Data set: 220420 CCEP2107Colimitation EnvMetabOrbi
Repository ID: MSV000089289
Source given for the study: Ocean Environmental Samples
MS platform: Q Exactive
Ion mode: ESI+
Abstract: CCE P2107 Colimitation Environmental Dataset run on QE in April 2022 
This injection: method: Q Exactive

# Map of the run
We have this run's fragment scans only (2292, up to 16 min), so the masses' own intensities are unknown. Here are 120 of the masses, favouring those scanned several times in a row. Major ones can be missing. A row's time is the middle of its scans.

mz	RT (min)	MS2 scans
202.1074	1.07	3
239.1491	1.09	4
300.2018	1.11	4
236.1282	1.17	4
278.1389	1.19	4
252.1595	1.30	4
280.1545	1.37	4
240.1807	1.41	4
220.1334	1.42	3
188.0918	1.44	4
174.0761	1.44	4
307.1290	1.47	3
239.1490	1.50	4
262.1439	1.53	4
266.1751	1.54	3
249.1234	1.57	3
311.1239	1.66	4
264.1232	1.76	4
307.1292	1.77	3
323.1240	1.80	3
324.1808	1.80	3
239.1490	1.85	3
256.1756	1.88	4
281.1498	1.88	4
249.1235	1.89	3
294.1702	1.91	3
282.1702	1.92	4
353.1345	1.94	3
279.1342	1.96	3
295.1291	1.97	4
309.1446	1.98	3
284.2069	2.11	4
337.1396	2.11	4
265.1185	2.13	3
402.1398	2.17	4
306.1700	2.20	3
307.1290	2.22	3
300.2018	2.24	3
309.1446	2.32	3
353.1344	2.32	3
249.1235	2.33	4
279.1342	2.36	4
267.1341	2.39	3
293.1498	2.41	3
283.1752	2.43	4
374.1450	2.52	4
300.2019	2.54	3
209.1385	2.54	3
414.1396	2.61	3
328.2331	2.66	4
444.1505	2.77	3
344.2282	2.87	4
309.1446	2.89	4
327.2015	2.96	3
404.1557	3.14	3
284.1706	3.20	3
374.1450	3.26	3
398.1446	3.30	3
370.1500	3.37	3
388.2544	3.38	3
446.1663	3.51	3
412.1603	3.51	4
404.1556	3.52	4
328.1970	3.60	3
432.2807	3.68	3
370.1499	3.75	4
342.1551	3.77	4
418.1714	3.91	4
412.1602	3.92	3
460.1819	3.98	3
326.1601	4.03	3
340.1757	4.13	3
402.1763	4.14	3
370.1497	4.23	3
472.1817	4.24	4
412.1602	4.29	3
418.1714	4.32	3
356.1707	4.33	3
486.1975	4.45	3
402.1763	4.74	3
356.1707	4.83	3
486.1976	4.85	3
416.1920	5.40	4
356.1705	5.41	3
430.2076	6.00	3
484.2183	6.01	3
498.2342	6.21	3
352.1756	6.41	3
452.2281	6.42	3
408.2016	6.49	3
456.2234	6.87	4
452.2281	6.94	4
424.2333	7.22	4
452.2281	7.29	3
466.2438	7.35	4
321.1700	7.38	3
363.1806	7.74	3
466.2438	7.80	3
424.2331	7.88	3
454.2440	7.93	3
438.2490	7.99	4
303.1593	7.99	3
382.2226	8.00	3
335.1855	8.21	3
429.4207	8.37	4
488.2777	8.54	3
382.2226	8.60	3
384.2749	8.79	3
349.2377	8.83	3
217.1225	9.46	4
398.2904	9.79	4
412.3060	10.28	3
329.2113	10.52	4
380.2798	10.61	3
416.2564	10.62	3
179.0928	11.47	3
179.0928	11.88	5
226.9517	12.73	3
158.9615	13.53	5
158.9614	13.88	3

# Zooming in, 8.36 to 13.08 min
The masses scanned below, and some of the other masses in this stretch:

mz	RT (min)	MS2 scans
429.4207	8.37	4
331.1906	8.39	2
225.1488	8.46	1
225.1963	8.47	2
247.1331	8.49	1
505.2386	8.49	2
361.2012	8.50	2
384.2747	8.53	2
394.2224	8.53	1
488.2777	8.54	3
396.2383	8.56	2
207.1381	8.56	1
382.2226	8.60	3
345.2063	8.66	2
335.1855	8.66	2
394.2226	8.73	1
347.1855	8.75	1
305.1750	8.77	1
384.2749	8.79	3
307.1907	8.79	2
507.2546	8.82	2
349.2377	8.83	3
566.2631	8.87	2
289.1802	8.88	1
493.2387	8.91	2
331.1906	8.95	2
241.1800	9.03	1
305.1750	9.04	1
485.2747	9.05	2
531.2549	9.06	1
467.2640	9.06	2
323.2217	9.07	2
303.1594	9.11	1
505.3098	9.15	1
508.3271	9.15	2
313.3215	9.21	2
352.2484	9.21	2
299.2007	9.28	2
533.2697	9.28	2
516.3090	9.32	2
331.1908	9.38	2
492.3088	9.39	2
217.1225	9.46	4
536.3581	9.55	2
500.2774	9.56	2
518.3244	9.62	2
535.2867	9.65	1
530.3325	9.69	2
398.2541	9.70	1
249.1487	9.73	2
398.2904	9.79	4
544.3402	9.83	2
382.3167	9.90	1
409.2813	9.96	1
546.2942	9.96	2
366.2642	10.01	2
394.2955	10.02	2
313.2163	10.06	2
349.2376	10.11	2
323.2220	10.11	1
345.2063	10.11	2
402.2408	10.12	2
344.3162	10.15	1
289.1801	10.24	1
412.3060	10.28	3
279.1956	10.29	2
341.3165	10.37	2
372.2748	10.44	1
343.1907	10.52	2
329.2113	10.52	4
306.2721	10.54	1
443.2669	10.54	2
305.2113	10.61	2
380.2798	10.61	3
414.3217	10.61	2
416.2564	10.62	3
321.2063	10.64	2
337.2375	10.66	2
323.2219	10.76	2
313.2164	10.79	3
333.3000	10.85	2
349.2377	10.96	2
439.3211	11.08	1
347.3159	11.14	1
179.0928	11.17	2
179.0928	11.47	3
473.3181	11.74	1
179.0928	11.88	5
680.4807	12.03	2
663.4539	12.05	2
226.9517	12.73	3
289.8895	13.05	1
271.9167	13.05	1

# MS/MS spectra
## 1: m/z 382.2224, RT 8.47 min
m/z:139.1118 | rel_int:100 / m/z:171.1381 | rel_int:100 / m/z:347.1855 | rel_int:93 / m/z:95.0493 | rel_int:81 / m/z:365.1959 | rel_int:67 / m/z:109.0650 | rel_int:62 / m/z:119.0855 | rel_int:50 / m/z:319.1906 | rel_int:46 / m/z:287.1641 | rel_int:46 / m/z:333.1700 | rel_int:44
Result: Ion C20H32NO6+, likely [M+NH4]+ of C20H28O6; structure open. Estimated probability 0.94.
Fragment ions:
  365.1959: C20H29O6+
  347.1855: C20H27O5+
  333.1700: C19H25O5+
  319.1906: C19H27O4+
  287.1641: C18H23O3+
  171.1381: C10H19O2+
  139.1118: C9H15O+
  119.0855: C9H11+
  109.0650: C7H9O+
  95.0493: C6H7O+

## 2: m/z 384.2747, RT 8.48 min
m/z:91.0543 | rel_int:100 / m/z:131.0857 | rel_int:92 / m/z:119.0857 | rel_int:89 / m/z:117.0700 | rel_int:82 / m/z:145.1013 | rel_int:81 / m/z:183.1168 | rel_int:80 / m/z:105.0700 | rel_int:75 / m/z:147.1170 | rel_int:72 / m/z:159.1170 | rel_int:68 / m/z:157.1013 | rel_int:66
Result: Composition C21H38NO5+; not identified further. Estimated probability 0.99.
Fragment ions:
  183.1168: C14H15+
  159.1170: C12H15+
  157.1013: C12H13+
  147.1170: C11H15+
  145.1013: C11H13+
  131.0857: C10H11+
  119.0857: C9H11+
  117.0700: C9H9+
  105.0700: C8H9+
  91.0543: C7H7+

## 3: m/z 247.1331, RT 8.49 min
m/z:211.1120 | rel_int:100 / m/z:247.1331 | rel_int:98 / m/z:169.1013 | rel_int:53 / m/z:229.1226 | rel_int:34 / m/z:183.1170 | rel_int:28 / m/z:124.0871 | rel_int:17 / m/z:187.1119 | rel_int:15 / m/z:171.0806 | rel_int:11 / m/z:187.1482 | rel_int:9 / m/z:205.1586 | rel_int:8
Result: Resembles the [M+H]+ spectrum of 14-Hydroxy-Parthenolide (C=C1C(=O)OC2C1CCC(CO)=CCCC1(C)OC21, m/z 265.1434); the precursor differs by -H2O. Ion formula C15H19O3+. The formula is firmer than the structure.
Fragment ions:
  247.1331: precursor
  229.1226: C15H17O2+
  211.1120: C15H15O+
  187.1119: C13H15O+
  183.1170: C14H15+
  171.0806: C12H11O+
  169.1013: C13H13+

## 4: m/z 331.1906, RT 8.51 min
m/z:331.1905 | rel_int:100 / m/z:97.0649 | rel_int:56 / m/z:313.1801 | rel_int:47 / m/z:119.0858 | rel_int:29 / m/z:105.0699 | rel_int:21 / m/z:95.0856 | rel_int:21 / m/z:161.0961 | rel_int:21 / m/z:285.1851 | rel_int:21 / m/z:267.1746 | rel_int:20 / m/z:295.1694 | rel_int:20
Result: Composition C20H27O4+; not identified further. Estimated probability 1.00.
Fragment ions:
  331.1905: precursor
  313.1801: C20H25O3+
  295.1694: C20H23O2+
  285.1851: C19H25O2+
  267.1746: C19H23O+
  161.0961: C11H13O+
  119.0858: C9H11+
  105.0699: C8H9+
  97.0649: C6H9O+
  95.0856: C7H11+

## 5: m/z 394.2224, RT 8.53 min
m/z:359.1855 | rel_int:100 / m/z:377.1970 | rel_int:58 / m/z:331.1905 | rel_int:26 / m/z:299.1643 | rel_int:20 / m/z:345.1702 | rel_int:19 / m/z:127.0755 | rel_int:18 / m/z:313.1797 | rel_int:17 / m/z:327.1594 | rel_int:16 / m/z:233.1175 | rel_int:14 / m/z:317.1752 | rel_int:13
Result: Ion C21H32NO6+, likely [M+NH4]+ of C21H28O6; structure open. Estimated probability 0.95.
Fragment ions:
  377.1970: C21H29O6+
  359.1855: C21H27O5+
  345.1702: C20H25O5+
  331.1905: C20H27O4+
  327.1594: C20H23O4+
  317.1752: C19H25O4+
  313.1797: C20H25O3+
  299.1643: C19H23O3+
  233.1175: C14H17O3+
  127.0755: C7H11O2+

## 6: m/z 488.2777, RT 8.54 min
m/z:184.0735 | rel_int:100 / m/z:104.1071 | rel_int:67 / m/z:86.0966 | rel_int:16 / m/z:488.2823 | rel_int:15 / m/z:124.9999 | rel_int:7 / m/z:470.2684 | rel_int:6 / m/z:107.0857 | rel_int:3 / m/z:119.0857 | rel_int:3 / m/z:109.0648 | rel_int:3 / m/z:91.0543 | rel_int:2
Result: LPC 16:4, C24H42NO7P, [M+H]+; lysophosphatidylcholine by its class-specific fragments.
Fragment ions:
  488.2823: precursor
  470.2684: C24H41NO6P+
  184.0735: C5H15NO4P+
  124.9999: C2H6O4P+
  104.1071: C5H14NO+
  86.0966: C5H12N+

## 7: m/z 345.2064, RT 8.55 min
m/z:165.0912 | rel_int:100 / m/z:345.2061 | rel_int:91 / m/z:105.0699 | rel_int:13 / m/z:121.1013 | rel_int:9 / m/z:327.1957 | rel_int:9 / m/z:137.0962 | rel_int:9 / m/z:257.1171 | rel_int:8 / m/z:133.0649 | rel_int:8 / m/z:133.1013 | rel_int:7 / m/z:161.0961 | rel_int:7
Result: Composition C21H29O4+; not identified further. Estimated probability 1.00.
Fragment ions:
  345.2061: precursor
  327.1957: C21H27O3+
  257.1171: C16H17O3+
  165.0912: C10H13O2+
  161.0961: C11H13O+
  137.0962: C9H13O+
  133.1013: C10H13+
  133.0649: C9H9O+
  121.1013: C9H13+
  105.0699: C8H9+

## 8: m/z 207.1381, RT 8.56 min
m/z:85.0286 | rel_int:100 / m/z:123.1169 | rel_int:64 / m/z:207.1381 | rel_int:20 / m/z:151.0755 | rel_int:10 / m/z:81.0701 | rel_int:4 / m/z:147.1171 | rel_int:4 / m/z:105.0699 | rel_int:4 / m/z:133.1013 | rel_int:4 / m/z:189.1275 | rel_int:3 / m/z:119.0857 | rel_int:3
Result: Composition C13H19O2+; not identified further. Estimated probability 1.00.
Fragment ions:
  207.1381: precursor
  151.0755: C9H11O2+
  147.1171: C11H15+
  123.1169: C9H15+
  85.0286: C4H5O2+
  81.0701: C6H9+

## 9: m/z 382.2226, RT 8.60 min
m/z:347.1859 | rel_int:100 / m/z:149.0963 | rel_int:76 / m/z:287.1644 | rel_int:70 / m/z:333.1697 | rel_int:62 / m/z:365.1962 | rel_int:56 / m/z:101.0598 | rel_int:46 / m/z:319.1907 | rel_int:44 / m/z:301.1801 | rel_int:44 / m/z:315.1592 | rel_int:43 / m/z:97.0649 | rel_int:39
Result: Ion C20H32NO6+, likely [M+NH4]+ of C20H28O6; structure open. Estimated probability 0.96.
Fragment ions:
  365.1962: C20H29O6+
  347.1859: C20H27O5+
  333.1697: C19H25O5+
  319.1907: C19H27O4+
  315.1592: C19H23O4+
  301.1801: C19H25O3+
  287.1644: C18H23O3+
  149.0963: C10H13O+
  101.0598: C5H9O2+
  97.0649: C6H9O+

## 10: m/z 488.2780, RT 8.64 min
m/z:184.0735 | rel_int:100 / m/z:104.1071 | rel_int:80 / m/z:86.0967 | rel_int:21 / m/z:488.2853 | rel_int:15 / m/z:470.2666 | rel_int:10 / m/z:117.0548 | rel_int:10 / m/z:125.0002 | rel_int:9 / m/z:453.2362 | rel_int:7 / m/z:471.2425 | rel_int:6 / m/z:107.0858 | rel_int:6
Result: Level 3: LPC 16:4 | C24H42NO7P | [M+H]+.
Fragment ions:
  470.2666: C24H41NO6P+
  184.0735: C5H15NO4P+
  125.0002: C2H6O4P+
  117.0548: C5H9O3+
  107.0858: C8H11+
  104.1071: C5H14NO+
  86.0967: C5H12N+

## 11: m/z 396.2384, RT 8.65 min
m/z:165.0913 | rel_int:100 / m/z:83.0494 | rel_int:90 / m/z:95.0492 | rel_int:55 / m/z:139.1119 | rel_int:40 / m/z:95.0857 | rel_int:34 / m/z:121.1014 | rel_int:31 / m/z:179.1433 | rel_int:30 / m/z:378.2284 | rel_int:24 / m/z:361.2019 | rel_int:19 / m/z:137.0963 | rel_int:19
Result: Composition C21H34NO6+; not identified further. Estimated probability 1.00.
Fragment ions:
  378.2284: C21H32NO5+
  361.2019: C21H29O5+
  179.1433: C12H19O+
  165.0913: C10H13O2+
  139.1119: C9H15O+
  137.0963: C9H13O+
  121.1014: C9H13+
  95.0857: C7H11+
  95.0492: C6H7O+
  83.0494: C5H7O+

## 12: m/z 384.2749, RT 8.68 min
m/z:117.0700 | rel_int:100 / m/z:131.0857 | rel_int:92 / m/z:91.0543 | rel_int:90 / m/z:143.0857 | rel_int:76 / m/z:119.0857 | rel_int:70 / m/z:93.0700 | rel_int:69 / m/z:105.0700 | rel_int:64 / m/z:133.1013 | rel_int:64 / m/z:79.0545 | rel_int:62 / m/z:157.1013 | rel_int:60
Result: Composition C21H38NO5+; not identified further. Estimated probability 0.99.
Fragment ions:
  157.1013: C12H13+
  143.0857: C11H11+
  133.1013: C10H13+
  131.0857: C10H11+
  119.0857: C9H11+
  117.0700: C9H9+
  105.0700: C8H9+
  93.0700: C7H9+
  91.0543: C7H7+
  79.0545: C6H7+

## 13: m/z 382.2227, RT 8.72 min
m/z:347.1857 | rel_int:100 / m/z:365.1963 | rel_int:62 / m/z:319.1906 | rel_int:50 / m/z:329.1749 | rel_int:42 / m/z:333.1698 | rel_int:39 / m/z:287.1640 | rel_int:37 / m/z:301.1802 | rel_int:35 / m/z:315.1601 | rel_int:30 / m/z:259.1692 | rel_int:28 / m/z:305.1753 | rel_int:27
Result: Ion C20H32NO6+, likely [M+NH4]+ of C20H28O6; structure open. Estimated probability 0.94.
Fragment ions:
  365.1963: C20H29O6+
  347.1857: C20H27O5+
  333.1698: C19H25O5+
  329.1749: C20H25O4+
  319.1906: C19H27O4+
  315.1601: C19H23O4+
  305.1753: C18H25O4+
  301.1802: C19H25O3+
  287.1640: C18H23O3+
  259.1692: C17H23O2+

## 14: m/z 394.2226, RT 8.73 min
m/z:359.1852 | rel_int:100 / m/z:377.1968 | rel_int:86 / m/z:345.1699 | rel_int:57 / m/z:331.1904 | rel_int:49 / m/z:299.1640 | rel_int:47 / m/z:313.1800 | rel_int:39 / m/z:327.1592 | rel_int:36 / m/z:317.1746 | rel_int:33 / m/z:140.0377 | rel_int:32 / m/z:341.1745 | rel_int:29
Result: Ion C21H32NO6+, likely [M+NH4]+ of C21H28O6; structure open. Estimated probability 0.96.
Fragment ions:
  377.1968: C21H29O6+
  359.1852: C21H27O5+
  345.1699: C20H25O5+
  341.1745: C21H25O4+
  331.1904: C20H27O4+
  327.1592: C20H23O4+
  317.1746: C19H25O4+
  313.1800: C20H25O3+
  299.1640: C19H23O3+

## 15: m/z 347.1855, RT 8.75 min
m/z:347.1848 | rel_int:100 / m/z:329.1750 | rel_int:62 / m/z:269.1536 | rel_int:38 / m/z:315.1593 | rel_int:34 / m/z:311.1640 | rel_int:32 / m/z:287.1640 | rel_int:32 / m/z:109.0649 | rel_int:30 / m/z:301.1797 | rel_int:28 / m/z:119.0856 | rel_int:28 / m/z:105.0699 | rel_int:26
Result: Composition C20H27O5+; not identified further. Estimated probability 1.00.
Fragment ions:
  347.1848: precursor
  329.1750: C20H25O4+
  315.1593: C19H23O4+
  311.1640: C20H23O3+
  301.1797: C19H25O3+
  287.1640: C18H23O3+
  269.1536: C18H21O2+
  119.0856: C9H11+
  109.0649: C7H9O+
  105.0699: C8H9+

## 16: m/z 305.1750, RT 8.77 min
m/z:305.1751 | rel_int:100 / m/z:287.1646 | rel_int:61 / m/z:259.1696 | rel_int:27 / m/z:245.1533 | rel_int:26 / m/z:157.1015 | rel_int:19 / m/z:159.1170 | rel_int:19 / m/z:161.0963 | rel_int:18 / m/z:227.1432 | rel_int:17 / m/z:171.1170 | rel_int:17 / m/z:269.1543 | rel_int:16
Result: Composition C18H25O4+; not identified further. Estimated probability 1.00.
Fragment ions:
  305.1751: precursor
  287.1646: C18H23O3+
  269.1543: C18H21O2+
  259.1696: C17H23O2+
  245.1533: C16H21O2+
  227.1432: C16H19O+
  171.1170: C13H15+
  161.0963: C11H13O+
  159.1170: C12H15+
  157.1015: C12H13+

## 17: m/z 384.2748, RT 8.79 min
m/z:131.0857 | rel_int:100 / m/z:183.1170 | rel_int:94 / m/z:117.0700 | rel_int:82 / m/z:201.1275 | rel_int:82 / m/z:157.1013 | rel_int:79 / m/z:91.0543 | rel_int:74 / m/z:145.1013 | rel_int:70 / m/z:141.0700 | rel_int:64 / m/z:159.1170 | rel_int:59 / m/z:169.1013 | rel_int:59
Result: Composition C21H38NO5+; not identified further. Estimated probability 0.99.
Fragment ions:
  201.1275: C14H17O+
  183.1170: C14H15+
  169.1013: C13H13+
  159.1170: C12H15+
  157.1013: C12H13+
  145.1013: C11H13+
  141.0700: C11H9+
  131.0857: C10H11+
  117.0700: C9H9+
  91.0543: C7H7+

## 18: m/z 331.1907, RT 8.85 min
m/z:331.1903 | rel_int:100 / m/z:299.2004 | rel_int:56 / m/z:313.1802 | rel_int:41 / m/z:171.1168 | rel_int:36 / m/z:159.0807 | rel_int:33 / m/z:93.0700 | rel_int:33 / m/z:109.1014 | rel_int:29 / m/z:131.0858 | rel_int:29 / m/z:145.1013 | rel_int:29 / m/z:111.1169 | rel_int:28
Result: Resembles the [M+H-H2O]+ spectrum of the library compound (CC1(C(=O)O)CCCC2(C)C1CCC13CC(CCC21)C1(CO)OC31, m/z 317.2111); the precursor differs by +O -H2. That gives C20H27O4+. The formula is firmer than the structure.
Fragment ions:
  331.1903: precursor
  313.1802: C20H25O3+
  171.1168: C13H15+
  159.0807: C11H11O+
  145.1013: C11H13+
  131.0858: C10H11+
  109.1014: C8H13+
  93.0700: C7H9+

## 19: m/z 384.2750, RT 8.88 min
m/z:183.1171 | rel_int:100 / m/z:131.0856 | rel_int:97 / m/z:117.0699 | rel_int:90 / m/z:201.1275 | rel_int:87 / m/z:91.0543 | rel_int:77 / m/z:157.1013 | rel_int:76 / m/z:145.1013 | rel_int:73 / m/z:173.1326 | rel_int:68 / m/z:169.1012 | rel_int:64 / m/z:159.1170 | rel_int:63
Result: Ion C21H38NO5+, likely [M+NH4]+ of C21H34O5; structure open. Estimated probability 0.98.
Fragment ions:
  201.1275: C14H17O+
  183.1171: C14H15+
  173.1326: C13H17+
  169.1012: C13H13+
  159.1170: C12H15+
  157.1013: C12H13+
  145.1013: C11H13+
  131.0856: C10H11+
  117.0699: C9H9+
  91.0543: C7H7+

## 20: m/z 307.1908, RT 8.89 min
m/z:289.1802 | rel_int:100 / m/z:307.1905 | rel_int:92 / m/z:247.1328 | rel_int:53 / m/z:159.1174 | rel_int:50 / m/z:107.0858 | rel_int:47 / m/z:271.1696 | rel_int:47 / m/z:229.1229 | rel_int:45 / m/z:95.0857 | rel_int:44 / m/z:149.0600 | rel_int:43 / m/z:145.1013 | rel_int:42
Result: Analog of parthenolide (C=C1C(=O)OC2C1CCC(C)=CCCC1(C)OC21); mass difference +58.0419, +C3H6O. Likely C18H26O4, observed as [M+H]+. Treat the relationship as a lead only.
Fragment ions:
  307.1905: precursor
  289.1802: C18H25O3+
  271.1696: C18H23O2+
  247.1328: C15H19O3+
  229.1229: C15H17O2+
  159.1174: C12H15+
  145.1013: C11H13+
  107.0858: C8H11+
  95.0857: C7H11+

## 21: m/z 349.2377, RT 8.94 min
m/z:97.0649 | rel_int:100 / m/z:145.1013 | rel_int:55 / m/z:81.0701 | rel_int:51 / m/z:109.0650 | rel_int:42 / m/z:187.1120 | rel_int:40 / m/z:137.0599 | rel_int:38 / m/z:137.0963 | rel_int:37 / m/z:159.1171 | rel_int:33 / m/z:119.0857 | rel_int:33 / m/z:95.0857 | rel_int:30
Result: Appears at about the same time as scan 19, and the two masses fit one molecule, C21H34O5, as [M+NH4]+ there and [M+H-H2O]+ here. That would make the ion C21H33O4+.
Fragment ions:
  187.1120: C13H15O+
  159.1171: C12H15+
  145.1013: C11H13+
  137.0963: C9H13O+
  137.0599: C8H9O2+
  119.0857: C9H11+
  109.0650: C7H9O+
  97.0649: C6H9O+
  95.0857: C7H11+
  81.0701: C6H9+

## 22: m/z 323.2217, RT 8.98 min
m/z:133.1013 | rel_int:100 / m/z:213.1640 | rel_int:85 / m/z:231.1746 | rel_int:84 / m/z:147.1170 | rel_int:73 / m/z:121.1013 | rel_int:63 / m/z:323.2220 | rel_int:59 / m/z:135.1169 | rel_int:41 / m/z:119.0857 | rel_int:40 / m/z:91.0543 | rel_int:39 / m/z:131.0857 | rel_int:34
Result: Composition C19H31O4+; not identified further. Estimated probability 1.00.
Fragment ions:
  323.2220: precursor
  231.1746: C16H23O+
  213.1640: C16H21+
  147.1170: C11H15+
  135.1169: C10H15+
  133.1013: C10H13+
  131.0857: C10H11+
  121.1013: C9H13+
  119.0857: C9H11+
  91.0543: C7H7+

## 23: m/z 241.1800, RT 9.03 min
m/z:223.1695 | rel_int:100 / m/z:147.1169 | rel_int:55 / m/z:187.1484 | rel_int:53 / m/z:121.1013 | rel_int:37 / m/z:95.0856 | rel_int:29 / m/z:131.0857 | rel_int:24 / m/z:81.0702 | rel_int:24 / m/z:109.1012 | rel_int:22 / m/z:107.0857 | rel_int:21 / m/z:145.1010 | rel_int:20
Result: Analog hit: FA 18:2;O | [M+H]+ | delta -56.0626 | -C4H8. Likely C14H24O3, observed as [M+H]+. The link is tentative.
Fragment ions:
  223.1695: C14H23O2+
  187.1484: C14H19+
  147.1169: C11H15+
  145.1010: C11H13+
  131.0857: C10H11+
  121.1013: C9H13+
  109.1012: C8H13+
  107.0857: C8H11+
  95.0856: C7H11+
  81.0702: C6H9+

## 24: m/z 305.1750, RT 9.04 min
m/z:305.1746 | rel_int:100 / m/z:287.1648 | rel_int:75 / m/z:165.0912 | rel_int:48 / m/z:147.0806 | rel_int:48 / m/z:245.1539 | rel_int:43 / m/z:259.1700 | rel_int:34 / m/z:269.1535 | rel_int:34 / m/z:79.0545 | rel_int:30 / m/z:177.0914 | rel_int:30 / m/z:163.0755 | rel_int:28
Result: Composition C18H25O4+; not identified further. Estimated probability 0.99.
Fragment ions:
  305.1746: precursor
  287.1648: C18H23O3+
  269.1535: C18H21O2+
  259.1700: C17H23O2+
  245.1539: C16H21O2+
  177.0914: C11H13O2+
  165.0912: C10H13O2+
  163.0755: C10H11O2+
  147.0806: C10H11O+
  79.0545: C6H7+

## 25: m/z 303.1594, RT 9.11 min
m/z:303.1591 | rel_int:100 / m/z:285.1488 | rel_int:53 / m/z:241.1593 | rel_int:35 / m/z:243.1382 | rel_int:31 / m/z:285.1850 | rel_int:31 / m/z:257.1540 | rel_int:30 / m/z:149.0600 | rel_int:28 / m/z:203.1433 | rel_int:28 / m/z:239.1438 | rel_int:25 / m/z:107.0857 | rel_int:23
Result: Composition C18H23O4+; not identified further. Estimated probability 1.00.
Fragment ions:
  303.1591: precursor
  285.1488: C18H21O3+
  257.1540: C17H21O2+
  243.1382: C16H19O2+
  241.1593: C17H21O+
  239.1438: C17H19O+
  203.1433: C14H19O+
  149.0600: C9H9O2+
  107.0857: C8H11+

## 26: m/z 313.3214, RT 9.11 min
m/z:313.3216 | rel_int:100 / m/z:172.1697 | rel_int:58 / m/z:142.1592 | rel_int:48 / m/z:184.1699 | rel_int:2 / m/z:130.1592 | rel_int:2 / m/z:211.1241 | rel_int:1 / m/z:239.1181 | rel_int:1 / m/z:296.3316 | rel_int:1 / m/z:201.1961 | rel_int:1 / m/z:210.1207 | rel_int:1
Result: Ion C19H41N2O+, likely [M+H]+ of C19H40N2O; structure open. Estimated probability 1.00. Likely class: Carboxylic acids and derivatives.
Fragment ions:
  313.3216: precursor
  172.1697: C10H22NO+
  142.1592: C9H20N+
Ranked candidates for C19H40N2O [M+H]+:
  CCCCCCCCNCCC(=O)NCCCCCCCC (in silico) 0.10
  something else 0.90

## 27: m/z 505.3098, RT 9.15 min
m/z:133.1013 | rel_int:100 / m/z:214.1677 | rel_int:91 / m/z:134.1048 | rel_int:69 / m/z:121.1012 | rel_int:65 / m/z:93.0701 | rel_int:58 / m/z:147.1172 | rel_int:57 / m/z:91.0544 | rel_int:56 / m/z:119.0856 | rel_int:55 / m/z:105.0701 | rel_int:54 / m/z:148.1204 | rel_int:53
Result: Formula candidates: C28H45N2O4S+ 0.75. Assuming C28H45N2O4S+: assigned product ions: 147.1172 C11H15+, 133.1013 C10H13+, 121.1012 C9H13+, 119.0856 C9H11+, 105.0701 C8H9+, 93.0701 C7H9+, 91.0544 C7H7+. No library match.

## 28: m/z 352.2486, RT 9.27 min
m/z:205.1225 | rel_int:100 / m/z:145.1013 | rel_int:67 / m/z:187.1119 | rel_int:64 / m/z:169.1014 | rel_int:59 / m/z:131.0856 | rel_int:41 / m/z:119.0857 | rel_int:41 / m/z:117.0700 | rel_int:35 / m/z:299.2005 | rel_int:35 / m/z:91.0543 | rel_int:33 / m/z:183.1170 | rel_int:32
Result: Ion C20H34NO4+, likely [M+NH4]+ of C20H30O4; structure open. Estimated probability 0.99.
Fragment ions:
  299.2005: C20H27O2+
  205.1225: C13H17O2+
  187.1119: C13H15O+
  183.1170: C14H15+
  169.1014: C13H13+
  145.1013: C11H13+
  131.0856: C10H11+
  119.0857: C9H11+
  117.0700: C9H9+
  91.0543: C7H7+

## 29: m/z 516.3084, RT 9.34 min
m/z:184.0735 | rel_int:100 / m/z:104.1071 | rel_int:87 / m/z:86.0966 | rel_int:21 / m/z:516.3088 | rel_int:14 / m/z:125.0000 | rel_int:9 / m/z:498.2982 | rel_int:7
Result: Level 3: LPC 18:4 | C26H46NO7P | [M+H]+.
Fragment ions:
  516.3088: precursor
  498.2982: C26H45NO6P+
  184.0735: C5H15NO4P+
  125.0000: C2H6O4P+
  104.1071: C5H14NO+
  86.0966: C5H12N+

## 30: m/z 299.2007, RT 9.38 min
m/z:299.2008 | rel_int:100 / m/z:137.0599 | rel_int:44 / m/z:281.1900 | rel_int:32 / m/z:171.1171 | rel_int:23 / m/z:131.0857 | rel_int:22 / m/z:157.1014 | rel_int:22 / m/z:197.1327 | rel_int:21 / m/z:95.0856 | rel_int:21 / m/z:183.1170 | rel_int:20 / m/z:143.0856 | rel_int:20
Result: Composition C20H27O2+; not identified further. Estimated probability 1.00.
Fragment ions:
  299.2008: precursor
  281.1900: C20H25O+
  197.1327: C15H17+
  183.1170: C14H15+
  171.1171: C13H15+
  157.1014: C12H13+
  143.0856: C11H11+
  137.0599: C8H9O2+
  131.0857: C10H11+
  95.0856: C7H11+

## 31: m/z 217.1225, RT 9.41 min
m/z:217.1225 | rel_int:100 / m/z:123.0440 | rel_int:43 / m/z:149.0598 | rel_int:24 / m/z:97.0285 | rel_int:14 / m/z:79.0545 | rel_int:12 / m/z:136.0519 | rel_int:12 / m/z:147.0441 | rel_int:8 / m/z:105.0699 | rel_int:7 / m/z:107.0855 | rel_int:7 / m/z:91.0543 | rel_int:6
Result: Composition C14H17O2+; not identified further. Estimated probability 1.00.
Fragment ions:
  217.1225: precursor
  149.0598: C9H9O2+
  147.0441: C9H7O2+
  136.0519: C8H8O2+•
  123.0440: C7H7O2+
  107.0855: C8H11+
  105.0699: C8H9+
  97.0285: C5H5O2+
  91.0543: C7H7+
  79.0545: C6H7+

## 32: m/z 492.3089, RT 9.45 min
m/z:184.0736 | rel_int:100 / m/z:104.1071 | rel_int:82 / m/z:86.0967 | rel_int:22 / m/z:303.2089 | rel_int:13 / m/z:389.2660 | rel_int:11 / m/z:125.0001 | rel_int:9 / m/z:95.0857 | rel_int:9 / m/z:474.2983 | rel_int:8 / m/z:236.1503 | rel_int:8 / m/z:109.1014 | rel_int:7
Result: [M+H]+ of LPC 16:2, C24H46NO7P (rule-based lipid annotation).
Fragment ions:
  474.2983: C24H45NO6P+
  303.2089: C16H32O3P+
  184.0736: C5H15NO4P+
  125.0001: C2H6O4P+
  109.1014: C8H13+
  104.1071: C5H14NO+
  95.0857: C7H11+
  86.0967: C5H12N+

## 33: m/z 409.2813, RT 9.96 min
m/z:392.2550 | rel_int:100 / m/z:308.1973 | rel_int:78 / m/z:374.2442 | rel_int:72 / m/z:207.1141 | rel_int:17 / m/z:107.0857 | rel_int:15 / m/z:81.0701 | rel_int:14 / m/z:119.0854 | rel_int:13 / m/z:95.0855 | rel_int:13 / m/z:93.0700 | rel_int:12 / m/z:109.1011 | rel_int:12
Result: Formula only (level 4): ion C21H37N4O4+; adduct uncertain.
Fragment ions:
  392.2550: C21H34N3O4+
  374.2442: C21H32N3O3+
  308.1973: C16H26N3O3+
  119.0854: C9H11+
  109.1011: C8H13+
  107.0857: C8H11+
  95.0855: C7H11+
  93.0700: C7H9+
  81.0701: C6H9+

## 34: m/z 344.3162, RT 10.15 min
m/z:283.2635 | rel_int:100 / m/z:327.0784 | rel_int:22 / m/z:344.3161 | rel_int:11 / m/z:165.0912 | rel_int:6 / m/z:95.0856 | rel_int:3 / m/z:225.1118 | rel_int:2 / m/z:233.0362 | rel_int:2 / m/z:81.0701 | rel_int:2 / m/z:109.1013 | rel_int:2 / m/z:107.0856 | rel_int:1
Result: Composition C20H42NO3+; not identified further. Estimated probability 1.00.
Fragment ions:
  344.3161: precursor
  283.2635: C18H35O2+

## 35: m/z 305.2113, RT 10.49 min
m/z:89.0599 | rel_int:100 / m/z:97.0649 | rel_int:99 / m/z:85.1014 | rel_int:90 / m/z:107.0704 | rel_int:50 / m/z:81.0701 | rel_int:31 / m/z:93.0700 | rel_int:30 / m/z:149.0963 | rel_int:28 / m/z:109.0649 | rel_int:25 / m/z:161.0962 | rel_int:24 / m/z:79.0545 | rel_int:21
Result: Ion C19H29O3+, likely [M+H]+ of C19H28O3; structure open. Estimated probability 0.75.
Fragment ions:
  161.0962: C11H13O+
  149.0963: C10H13O+
  109.0649: C7H9O+
  107.0704: C4H11O3+
  97.0649: C6H9O+
  93.0700: C7H9+
  85.1014: C6H13+
  81.0701: C6H9+
  79.0545: C6H7+

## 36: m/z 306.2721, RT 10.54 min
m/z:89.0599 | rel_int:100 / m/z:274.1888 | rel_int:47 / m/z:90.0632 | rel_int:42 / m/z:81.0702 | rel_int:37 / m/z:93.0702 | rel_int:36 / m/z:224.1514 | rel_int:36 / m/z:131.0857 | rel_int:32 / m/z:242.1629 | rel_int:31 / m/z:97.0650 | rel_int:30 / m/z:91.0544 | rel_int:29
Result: By mass alone: 97.0650 C6H9O+, 93.0702 C7H9+, 91.0544 C7H7+, 89.0599 C4H9O2+, 81.0702 C6H9+. Often a marker: 91.0544 (benzyl or tropylium), 89.0599 (polyethylene glycol unit); isomers are possible. Formula: undetermined. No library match.

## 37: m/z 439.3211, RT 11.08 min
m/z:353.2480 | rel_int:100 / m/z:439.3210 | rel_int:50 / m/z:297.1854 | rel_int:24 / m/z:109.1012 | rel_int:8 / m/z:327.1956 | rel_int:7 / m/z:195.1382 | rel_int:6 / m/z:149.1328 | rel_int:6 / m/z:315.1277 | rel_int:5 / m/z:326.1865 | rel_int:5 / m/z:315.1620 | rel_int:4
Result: Composition C29H43O3+; not identified further. Estimated probability 0.97.
Fragment ions:
  439.3210: precursor
  353.2480: C24H33O2+
  327.1956: C21H27O3+
  297.1854: C20H25O2+
  195.1382: C12H19O2+
  149.1328: C11H17+
  109.1012: C8H13+

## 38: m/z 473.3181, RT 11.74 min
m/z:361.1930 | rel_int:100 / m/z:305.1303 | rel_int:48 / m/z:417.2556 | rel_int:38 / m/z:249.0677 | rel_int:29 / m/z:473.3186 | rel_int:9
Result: Ion C29H46O3P+, likely [M+H]+ of C29H45O3P; structure open. Estimated probability 0.93.
Fragment ions:
  473.3186: precursor
  417.2556: C25H38O3P+
  361.1930: C21H30O3P+
  305.1303: C17H22O3P+
  249.0677: C13H14O3P+
Ranked candidates for C29H45O3P [M+H]+:
  CC(C)(C)c1ccc(OP(C)(=O)Oc2ccc(C(C)(C)C)cc2C(C)(C)C)c(C(C)(C)C)c1 0.25
  bis(2,4-ditert-butylphenyl) methyl phosphite, COP(Oc1ccc(C(C)(C)C)cc1C(C)(C)C)Oc1ccc(C(C)(C)C)cc1C(C)(C)C 0.14
  Cc1cc(C(C)(C)C)c(OP(O)Oc2ccc(C(C)(C)C)cc2C(C)(C)C)c(C(C)(C)C)c1 0.11
  something else 0.50

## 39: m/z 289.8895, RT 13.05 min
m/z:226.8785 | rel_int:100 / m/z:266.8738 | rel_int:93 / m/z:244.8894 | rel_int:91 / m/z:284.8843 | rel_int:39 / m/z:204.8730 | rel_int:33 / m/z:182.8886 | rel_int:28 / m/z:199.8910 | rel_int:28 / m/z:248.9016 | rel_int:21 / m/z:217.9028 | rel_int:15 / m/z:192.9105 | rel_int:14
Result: Likely inorganic or metal-containing ion. Estimated probability 0.80.

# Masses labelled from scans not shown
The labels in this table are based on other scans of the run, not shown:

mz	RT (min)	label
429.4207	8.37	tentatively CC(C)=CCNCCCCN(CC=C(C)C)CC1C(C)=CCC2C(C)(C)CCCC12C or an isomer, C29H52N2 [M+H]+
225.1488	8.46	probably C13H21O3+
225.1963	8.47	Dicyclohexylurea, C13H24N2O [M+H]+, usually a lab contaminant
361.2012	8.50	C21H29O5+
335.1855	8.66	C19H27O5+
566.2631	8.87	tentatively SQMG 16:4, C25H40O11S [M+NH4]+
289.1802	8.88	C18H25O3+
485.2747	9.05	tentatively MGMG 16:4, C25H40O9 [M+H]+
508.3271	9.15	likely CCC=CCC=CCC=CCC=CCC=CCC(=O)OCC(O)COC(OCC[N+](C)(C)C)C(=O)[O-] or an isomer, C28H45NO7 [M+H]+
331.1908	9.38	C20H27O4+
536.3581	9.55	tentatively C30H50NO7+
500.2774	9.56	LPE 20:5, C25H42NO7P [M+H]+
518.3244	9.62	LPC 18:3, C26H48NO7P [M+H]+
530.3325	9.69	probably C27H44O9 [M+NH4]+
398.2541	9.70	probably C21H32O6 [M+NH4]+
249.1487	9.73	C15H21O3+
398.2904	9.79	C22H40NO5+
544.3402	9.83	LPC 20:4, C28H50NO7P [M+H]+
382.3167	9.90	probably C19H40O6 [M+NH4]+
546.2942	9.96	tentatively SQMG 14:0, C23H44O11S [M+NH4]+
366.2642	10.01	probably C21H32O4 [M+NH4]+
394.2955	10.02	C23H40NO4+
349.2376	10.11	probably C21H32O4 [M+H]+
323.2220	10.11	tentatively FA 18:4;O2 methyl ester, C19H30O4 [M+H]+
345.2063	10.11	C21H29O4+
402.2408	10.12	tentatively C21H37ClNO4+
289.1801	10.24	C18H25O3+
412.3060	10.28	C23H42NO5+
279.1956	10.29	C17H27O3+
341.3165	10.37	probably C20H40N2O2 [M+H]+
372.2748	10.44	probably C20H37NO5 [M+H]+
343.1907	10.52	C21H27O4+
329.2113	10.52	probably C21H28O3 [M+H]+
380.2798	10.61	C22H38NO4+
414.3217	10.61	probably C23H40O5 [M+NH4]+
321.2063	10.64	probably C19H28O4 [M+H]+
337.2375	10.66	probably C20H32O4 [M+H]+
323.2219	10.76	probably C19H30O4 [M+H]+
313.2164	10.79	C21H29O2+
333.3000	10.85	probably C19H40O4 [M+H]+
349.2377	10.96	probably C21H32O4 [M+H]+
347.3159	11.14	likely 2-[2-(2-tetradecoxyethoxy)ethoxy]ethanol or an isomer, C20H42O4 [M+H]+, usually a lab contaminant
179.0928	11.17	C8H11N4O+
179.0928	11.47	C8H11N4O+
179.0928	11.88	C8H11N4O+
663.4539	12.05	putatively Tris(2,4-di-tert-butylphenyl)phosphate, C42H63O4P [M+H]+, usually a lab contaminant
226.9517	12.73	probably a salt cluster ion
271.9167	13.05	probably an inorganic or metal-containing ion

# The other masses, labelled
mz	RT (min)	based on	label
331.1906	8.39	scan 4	C20H27O4+
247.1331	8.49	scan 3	C15H19O3+
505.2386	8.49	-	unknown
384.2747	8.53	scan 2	C21H38NO5+
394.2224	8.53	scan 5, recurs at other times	probably C21H28O6 [M+NH4]+ (perhaps background, or a peak's tail)
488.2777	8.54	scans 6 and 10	LPC 16:4, C24H42NO7P [M+H]+
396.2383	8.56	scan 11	C21H34NO6+
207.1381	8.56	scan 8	C13H19O2+
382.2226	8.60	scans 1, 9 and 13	probably C20H28O6 [M+NH4]+
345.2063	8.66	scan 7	C21H29O4+
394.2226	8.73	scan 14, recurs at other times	probably C21H28O6 [M+NH4]+ (perhaps background, or a peak's tail)
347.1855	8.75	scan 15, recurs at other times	C20H27O5+ (perhaps background, or a peak's tail)
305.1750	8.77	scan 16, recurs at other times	C18H25O4+ (perhaps background, or a peak's tail)
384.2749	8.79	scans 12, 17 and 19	probably C21H34O5 [M+NH4]+
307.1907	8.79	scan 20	probably C18H26O4 [M+H]+
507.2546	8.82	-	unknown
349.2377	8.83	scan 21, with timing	probably [M+H-H2O]+ of the molecule that gives 384.2749 (C21H34O5)
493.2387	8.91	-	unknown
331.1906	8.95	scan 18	C20H27O4+
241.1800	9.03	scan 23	probably C14H24O3 [M+H]+
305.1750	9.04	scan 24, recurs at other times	C18H25O4+ (perhaps background, or a peak's tail)
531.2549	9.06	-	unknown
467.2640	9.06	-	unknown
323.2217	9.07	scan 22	C19H31O4+
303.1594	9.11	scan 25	C18H23O4+
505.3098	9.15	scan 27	unknown
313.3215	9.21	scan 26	probably C19H40N2O [M+H]+
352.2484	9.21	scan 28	probably C20H30O4 [M+NH4]+
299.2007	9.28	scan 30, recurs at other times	C20H27O2+ (perhaps background, or a peak's tail)
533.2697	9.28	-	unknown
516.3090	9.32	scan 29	LPC 18:4, C26H46NO7P [M+H]+
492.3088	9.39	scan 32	LPC 16:2, C24H46NO7P [M+H]+
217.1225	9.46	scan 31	C14H17O2+
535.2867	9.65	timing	probably [M+Na]+ of the molecule that gives 530.3325 (C27H44O9)
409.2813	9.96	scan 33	C21H37N4O4+
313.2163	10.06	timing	probably [M+H-2H2O]+ of the molecule that gives 366.2642 (C21H32O4)
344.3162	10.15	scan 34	C20H42NO3+
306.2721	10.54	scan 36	unknown
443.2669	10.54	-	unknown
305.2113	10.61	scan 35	probably C19H28O3 [M+H]+
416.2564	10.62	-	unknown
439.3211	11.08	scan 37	C29H43O3+
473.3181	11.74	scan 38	probably C29H45O3P [M+H]+
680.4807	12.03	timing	probably [M+NH4]+ of the molecule that gives 663.4539 (putatively Tris(2,4-di-tert-butylphenyl)phosphate), usually a lab contaminant
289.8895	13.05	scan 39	probably an inorganic or metal-containing ion

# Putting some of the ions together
- At 8.79 min, 2 masses probably come from one molecule, C21H34O5: 384.2749 [M+NH4]+ and 349.2377 [M+H-H2O]+.
- At 9.69 min, 2 masses probably come from one molecule, C27H44O9: 530.3325 [M+NH4]+ and 535.2867 [M+Na]+.
- At 10.01 min, 2 masses probably come from one molecule, C21H32O4: 366.2642 [M+NH4]+ and 313.2163 [M+H-2H2O]+.
- At 12.05 min, 2 masses probably come from one molecule, putatively Tris(2,4-di-tert-butylphenyl)phosphate (C42H63O4P), usually a lab contaminant: 663.4539 [M+H]+ and 680.4807 [M+NH4]+.